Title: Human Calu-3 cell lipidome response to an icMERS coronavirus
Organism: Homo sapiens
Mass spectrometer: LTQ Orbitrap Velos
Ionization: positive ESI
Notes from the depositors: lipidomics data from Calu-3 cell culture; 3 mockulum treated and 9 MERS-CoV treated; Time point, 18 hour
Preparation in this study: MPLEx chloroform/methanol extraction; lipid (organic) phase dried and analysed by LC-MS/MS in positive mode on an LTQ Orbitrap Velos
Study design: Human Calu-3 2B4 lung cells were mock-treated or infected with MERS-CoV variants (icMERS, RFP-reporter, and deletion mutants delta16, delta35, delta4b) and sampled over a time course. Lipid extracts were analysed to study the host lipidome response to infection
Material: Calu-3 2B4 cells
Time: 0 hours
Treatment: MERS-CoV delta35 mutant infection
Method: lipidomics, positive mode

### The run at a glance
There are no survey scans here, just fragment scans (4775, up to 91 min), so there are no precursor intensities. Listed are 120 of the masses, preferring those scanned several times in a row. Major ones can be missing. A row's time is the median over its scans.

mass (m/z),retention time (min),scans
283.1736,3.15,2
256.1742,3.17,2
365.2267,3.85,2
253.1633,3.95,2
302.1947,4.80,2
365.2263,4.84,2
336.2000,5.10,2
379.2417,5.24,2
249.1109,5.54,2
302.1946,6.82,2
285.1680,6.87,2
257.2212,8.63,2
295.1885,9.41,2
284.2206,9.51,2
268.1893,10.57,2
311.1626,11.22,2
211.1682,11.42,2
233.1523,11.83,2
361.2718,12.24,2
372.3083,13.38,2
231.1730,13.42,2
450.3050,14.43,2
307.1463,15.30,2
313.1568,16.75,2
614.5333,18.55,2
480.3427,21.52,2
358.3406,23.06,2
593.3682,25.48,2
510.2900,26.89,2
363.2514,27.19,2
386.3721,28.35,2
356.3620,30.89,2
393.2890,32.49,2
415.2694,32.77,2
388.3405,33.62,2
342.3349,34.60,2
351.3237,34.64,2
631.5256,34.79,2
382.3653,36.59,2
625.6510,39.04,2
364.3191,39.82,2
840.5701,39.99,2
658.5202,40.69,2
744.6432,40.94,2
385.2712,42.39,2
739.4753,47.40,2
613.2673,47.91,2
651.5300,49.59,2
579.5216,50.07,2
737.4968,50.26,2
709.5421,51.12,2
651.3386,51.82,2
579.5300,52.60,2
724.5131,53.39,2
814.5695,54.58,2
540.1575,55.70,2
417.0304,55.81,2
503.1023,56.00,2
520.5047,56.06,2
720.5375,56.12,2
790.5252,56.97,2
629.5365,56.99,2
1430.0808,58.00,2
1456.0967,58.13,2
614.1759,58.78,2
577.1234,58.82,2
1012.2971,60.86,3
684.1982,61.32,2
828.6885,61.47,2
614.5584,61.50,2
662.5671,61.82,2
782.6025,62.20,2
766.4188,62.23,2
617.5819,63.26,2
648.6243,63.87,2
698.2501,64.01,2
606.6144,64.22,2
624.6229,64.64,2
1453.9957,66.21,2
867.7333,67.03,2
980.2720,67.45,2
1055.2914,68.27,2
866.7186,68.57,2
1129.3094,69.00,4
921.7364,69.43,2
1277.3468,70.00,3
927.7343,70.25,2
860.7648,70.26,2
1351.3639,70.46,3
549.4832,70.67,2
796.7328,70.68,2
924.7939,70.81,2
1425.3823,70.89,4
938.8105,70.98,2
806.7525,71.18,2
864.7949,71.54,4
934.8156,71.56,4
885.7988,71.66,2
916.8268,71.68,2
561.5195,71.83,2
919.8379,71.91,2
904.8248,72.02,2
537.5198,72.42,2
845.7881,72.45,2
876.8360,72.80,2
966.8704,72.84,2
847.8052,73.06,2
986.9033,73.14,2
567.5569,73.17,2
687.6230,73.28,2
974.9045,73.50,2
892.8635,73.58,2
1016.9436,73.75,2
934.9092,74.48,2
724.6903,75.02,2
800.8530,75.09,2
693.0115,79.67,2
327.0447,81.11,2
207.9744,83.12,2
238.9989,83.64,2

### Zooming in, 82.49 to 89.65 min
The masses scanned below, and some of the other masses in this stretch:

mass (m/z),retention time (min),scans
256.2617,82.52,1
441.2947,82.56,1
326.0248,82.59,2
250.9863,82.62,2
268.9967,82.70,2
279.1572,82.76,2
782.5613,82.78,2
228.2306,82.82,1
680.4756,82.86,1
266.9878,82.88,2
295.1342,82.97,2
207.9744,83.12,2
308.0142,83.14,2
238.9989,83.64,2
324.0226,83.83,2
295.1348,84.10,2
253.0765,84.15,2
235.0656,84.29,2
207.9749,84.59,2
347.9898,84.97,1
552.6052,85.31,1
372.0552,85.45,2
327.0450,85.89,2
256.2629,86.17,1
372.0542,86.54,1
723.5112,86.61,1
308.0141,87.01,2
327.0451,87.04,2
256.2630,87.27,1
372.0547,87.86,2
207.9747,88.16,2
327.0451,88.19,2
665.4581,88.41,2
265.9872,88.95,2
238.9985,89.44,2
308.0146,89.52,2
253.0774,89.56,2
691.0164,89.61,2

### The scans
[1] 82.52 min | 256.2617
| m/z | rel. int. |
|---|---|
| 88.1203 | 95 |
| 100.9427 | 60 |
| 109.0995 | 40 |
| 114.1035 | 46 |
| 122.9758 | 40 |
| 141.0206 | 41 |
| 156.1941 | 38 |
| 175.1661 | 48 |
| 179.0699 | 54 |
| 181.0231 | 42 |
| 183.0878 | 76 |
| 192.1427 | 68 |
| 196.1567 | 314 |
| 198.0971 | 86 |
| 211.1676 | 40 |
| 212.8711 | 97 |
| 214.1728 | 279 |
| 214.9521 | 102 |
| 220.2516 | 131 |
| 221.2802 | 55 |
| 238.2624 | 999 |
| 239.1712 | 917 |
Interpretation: Best ion formula, uncertain: C16H34NO+. Much of the strong signal is not assigned to this ion.

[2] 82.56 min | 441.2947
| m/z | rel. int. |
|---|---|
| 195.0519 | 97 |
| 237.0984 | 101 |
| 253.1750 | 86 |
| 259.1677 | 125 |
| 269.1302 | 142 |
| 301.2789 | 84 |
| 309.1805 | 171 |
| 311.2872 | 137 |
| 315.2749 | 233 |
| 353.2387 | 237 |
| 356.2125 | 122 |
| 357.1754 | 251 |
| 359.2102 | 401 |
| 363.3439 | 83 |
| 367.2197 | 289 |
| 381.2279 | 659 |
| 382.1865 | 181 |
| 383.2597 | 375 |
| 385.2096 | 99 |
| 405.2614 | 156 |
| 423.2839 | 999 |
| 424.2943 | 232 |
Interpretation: Best ion formula, uncertain: C26H42NaO4+. This ion alone may not settle the call.

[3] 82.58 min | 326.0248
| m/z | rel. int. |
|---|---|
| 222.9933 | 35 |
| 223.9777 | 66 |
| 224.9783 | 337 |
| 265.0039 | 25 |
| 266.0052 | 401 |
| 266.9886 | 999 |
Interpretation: Precursor loses C2H4O2 to 266.0052. Ranked ion formulas (unconfirmed): C12H12N3O4S2+, score 0.47.

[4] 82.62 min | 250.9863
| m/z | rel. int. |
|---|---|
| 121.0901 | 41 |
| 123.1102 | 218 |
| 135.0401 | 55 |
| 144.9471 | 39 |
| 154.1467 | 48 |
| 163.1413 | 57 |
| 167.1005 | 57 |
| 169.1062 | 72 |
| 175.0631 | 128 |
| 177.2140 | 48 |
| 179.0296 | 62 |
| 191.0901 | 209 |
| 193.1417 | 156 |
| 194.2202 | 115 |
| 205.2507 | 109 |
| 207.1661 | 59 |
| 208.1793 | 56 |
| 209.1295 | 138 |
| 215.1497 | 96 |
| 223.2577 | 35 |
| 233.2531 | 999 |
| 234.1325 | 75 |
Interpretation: Likely inorganic or metal-containing ion. A better scan would help confirm this. Confidence 0.78.

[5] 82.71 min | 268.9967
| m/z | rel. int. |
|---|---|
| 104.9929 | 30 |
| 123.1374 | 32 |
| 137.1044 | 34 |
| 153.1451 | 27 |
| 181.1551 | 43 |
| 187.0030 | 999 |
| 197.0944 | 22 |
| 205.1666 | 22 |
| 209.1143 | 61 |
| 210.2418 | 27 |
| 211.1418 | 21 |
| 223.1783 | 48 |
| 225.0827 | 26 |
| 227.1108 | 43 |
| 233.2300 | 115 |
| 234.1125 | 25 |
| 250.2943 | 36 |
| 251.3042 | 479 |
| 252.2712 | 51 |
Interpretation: Likely salt cluster ion: C6H9O6Na4+. A better scan would help confirm this. Confidence 0.95.

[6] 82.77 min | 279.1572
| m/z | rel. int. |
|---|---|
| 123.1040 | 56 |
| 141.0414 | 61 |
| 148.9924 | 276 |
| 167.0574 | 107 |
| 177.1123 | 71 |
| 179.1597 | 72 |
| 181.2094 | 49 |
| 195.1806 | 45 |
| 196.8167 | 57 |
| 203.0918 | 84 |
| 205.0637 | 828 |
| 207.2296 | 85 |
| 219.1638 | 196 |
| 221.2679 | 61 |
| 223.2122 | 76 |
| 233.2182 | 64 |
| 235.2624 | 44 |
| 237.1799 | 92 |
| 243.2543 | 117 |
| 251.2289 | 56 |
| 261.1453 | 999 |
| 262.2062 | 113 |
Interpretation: Best ion formula, uncertain: C16H23O4+. Much of the strong signal is not assigned to this ion.

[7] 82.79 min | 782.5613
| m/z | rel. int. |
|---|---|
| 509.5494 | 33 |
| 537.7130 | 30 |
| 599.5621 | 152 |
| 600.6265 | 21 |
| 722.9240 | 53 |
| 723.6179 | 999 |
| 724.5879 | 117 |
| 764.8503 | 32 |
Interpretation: Composition C42H82NNaO8P+; not identified further. A better scan would help confirm this. Much of the strong signal is not assigned to this ion.

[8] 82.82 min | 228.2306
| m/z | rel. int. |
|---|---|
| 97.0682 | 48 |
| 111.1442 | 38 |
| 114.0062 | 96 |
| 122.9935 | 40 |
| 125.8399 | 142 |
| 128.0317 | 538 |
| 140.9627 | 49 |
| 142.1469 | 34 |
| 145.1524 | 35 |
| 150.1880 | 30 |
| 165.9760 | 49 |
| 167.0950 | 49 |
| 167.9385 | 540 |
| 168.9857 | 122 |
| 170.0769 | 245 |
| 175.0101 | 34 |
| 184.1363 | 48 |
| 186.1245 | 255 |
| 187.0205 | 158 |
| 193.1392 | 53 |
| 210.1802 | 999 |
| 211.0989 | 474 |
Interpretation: Best ion formula, uncertain: C14H30NO+. Much of the strong signal is not assigned to this ion.

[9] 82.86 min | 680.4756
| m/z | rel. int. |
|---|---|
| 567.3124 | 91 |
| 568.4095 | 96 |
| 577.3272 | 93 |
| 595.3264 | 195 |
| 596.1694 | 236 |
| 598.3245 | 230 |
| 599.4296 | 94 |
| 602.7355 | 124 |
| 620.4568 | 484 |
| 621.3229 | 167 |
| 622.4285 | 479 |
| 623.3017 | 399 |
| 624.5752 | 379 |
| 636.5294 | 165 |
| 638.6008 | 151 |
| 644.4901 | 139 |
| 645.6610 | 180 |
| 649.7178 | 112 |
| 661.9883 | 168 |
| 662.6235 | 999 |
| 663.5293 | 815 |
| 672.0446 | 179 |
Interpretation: Best ion formula, uncertain: C42H67NO4P+. This ion alone may not settle the call.

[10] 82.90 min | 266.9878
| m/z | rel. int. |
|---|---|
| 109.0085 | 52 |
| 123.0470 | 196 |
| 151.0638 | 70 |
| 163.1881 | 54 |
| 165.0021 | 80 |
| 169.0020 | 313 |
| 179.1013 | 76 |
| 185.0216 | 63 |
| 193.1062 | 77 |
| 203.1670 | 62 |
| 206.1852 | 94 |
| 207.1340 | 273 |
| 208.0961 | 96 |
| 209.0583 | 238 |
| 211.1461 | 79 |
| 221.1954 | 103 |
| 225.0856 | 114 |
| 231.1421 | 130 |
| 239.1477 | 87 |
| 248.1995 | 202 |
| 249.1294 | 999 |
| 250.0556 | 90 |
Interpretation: Likely inorganic or metal-containing ion. A better scan would help confirm this. Confidence 0.78.

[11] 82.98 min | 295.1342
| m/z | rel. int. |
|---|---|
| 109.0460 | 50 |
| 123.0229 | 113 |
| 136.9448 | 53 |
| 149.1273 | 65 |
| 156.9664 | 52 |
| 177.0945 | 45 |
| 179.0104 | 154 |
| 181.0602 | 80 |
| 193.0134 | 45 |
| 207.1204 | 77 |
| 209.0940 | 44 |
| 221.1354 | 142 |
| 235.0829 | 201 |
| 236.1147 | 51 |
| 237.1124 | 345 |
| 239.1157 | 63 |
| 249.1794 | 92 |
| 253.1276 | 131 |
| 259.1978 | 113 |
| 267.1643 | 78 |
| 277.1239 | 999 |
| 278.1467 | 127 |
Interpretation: Precursor loses H2O to 277.1239, C2H2O3 to 221.1354.

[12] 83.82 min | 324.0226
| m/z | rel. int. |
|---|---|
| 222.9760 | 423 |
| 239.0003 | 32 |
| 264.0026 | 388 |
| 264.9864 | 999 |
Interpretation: Precursor loses C2H4O2 to 264.0026. Ranked ion formulas (unconfirmed): C8H16KNO8P+, score 0.54. The first would be C8H16NO8P as [M+K]+. Under C8H16KNO8P+: assigned ions: 264.9864 C6H11KO7P+, 264.0026 C6H12KNO6P+, 222.9760 C4H9KO6P+.

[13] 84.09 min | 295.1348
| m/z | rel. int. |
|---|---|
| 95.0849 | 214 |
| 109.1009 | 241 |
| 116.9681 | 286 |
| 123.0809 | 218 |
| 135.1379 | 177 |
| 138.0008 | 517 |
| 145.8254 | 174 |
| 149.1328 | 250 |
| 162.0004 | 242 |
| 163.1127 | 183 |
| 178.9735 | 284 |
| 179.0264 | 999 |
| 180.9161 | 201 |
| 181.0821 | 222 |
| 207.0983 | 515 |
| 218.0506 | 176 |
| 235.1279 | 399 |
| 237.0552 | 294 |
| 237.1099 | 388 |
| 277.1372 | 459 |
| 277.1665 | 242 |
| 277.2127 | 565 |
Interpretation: Fragments with one fitting formula: 149.1328 C11H17+, 123.0809 C8H11O+, 109.1009 C8H13+, 95.0849 C7H11+.

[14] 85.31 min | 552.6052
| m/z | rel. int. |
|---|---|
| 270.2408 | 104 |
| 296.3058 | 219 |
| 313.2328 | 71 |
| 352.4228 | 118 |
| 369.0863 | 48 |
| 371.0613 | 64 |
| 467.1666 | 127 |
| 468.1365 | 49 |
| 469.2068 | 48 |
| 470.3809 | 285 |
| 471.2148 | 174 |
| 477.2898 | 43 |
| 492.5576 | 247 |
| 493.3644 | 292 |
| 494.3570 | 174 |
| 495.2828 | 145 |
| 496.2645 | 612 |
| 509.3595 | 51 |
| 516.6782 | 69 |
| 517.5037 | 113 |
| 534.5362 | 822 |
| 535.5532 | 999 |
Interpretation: Best ion formula, uncertain: C37H78NO+. A better scan would help confirm this.

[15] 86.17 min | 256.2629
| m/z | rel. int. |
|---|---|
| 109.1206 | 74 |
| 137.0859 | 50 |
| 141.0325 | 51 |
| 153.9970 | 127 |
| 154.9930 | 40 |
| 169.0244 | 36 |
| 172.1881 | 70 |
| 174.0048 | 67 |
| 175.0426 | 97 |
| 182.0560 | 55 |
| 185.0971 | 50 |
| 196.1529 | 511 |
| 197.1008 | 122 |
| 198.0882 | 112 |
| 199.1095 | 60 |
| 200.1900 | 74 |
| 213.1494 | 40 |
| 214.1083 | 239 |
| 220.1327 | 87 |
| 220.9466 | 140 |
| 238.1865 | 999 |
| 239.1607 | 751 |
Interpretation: Best ion formula, uncertain: C16H34NO+. A better scan would help confirm this. Much of the strong signal is not assigned to this ion.

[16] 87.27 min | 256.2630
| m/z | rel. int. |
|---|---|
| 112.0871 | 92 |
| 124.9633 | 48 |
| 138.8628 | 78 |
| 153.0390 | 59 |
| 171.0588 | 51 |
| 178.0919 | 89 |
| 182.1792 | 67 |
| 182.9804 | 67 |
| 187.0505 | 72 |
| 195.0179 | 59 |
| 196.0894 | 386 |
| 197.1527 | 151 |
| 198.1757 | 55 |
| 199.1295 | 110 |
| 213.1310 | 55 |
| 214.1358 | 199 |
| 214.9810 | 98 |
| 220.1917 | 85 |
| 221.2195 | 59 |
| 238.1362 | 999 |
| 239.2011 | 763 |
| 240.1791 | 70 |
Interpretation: Best ion formula, uncertain: C16H34NO+. A better scan would help confirm this. Much of the strong signal is not assigned to this ion.

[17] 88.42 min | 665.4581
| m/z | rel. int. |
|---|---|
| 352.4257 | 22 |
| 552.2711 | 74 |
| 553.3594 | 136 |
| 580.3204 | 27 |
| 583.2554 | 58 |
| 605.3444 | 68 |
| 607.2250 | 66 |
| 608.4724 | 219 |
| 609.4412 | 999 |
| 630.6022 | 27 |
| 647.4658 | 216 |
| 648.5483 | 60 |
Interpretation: [M+H]+ of C42H63O4P; best candidate, uncertain: Tris(2,4-di-tert-butylphenyl)phosphate, CC(C)(C)c1ccc(OP(=O)(Oc2ccc(C(C)(C)C)cc2C(C)(C)C)Oc2ccc(C(C)(C)C)cc2C(C)(C)C)c(C(C)(C)C)c1. The selected precursor is its M+2 isotope peak. Confidence 0.54.

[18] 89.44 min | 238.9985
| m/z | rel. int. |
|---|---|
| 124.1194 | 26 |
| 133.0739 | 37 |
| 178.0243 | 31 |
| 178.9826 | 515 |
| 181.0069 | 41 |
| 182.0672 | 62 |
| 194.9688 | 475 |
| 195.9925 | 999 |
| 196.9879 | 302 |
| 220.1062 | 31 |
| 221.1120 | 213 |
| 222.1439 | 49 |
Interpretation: Precursor loses C2H2O to 196.9879, HNCO to 195.9925.

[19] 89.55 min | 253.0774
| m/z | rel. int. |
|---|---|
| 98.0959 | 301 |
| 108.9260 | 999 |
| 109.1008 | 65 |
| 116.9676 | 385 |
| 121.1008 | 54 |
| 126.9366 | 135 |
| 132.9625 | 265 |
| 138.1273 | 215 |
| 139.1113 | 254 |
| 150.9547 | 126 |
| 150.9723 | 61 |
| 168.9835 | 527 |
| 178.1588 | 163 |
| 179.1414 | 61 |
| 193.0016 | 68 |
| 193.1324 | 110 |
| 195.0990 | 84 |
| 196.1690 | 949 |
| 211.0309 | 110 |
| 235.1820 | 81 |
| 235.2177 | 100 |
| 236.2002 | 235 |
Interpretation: Precursor loses C3H6 to 211.0309. Fragments with one fitting formula: 98.0959 C6H12N+.

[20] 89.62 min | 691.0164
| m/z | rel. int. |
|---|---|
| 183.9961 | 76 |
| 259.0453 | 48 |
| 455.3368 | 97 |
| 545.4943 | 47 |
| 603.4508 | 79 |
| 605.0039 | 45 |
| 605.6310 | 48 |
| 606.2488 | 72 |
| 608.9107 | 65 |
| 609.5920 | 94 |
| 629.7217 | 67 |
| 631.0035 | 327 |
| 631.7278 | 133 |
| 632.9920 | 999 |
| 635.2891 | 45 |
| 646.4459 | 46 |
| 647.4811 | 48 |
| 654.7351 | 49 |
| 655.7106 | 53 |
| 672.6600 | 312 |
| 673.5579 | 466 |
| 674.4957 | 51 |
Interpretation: Likely inorganic or metal-containing ion. A better scan would help confirm this. Confidence 0.77.

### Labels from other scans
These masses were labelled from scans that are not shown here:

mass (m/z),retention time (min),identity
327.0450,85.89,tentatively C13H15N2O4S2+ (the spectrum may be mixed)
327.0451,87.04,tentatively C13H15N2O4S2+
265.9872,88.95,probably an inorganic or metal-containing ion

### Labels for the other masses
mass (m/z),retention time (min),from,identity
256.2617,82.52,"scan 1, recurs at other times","tentatively C16H34NO+ (the spectrum may be mixed) (perhaps background, or a peak's tail)"
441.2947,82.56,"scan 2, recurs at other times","tentatively C26H42NaO4+ (perhaps background, or a peak's tail)"
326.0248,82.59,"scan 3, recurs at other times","no label (perhaps background, or a peak's tail)"
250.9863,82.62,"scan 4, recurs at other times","probably an inorganic or metal-containing ion (perhaps background, or a peak's tail)"
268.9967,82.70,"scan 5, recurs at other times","probably a salt cluster ion (perhaps background, or a peak's tail)"
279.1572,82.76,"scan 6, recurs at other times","tentatively C16H23O4+ (the spectrum may be mixed) (perhaps background, or a peak's tail)"
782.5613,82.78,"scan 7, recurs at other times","probably C42H82NNaO8P+ (the spectrum may be mixed) (perhaps background, or a peak's tail)"
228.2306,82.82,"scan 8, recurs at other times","tentatively C14H30NO+ (the spectrum may be mixed) (perhaps background, or a peak's tail)"
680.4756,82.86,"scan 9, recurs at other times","tentatively C42H67NO4P+ (perhaps background, or a peak's tail)"
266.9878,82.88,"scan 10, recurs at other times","probably an inorganic or metal-containing ion (perhaps background, or a peak's tail)"
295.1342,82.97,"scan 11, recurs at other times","no label (perhaps background, or a peak's tail)"
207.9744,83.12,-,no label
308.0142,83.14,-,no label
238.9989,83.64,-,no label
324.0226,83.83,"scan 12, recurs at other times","no label (perhaps background, or a peak's tail)"
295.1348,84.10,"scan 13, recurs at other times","no label (perhaps background, or a peak's tail)"
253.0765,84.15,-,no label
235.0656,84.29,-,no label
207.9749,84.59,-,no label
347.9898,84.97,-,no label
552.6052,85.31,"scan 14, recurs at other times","tentatively C37H78NO+ (perhaps background, or a peak's tail)"
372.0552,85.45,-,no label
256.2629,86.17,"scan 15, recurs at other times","tentatively C16H34NO+ (the spectrum may be mixed) (perhaps background, or a peak's tail)"
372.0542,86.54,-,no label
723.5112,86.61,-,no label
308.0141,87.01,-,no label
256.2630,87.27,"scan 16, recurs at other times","tentatively C16H34NO+ (the spectrum may be mixed) (perhaps background, or a peak's tail)"
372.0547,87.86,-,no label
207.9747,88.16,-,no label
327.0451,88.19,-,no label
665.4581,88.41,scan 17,perhaps an isotope peak of C42H64O4P+
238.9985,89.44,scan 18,no label
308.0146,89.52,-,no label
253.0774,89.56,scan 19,no label
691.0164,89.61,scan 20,probably an inorganic or metal-containing ion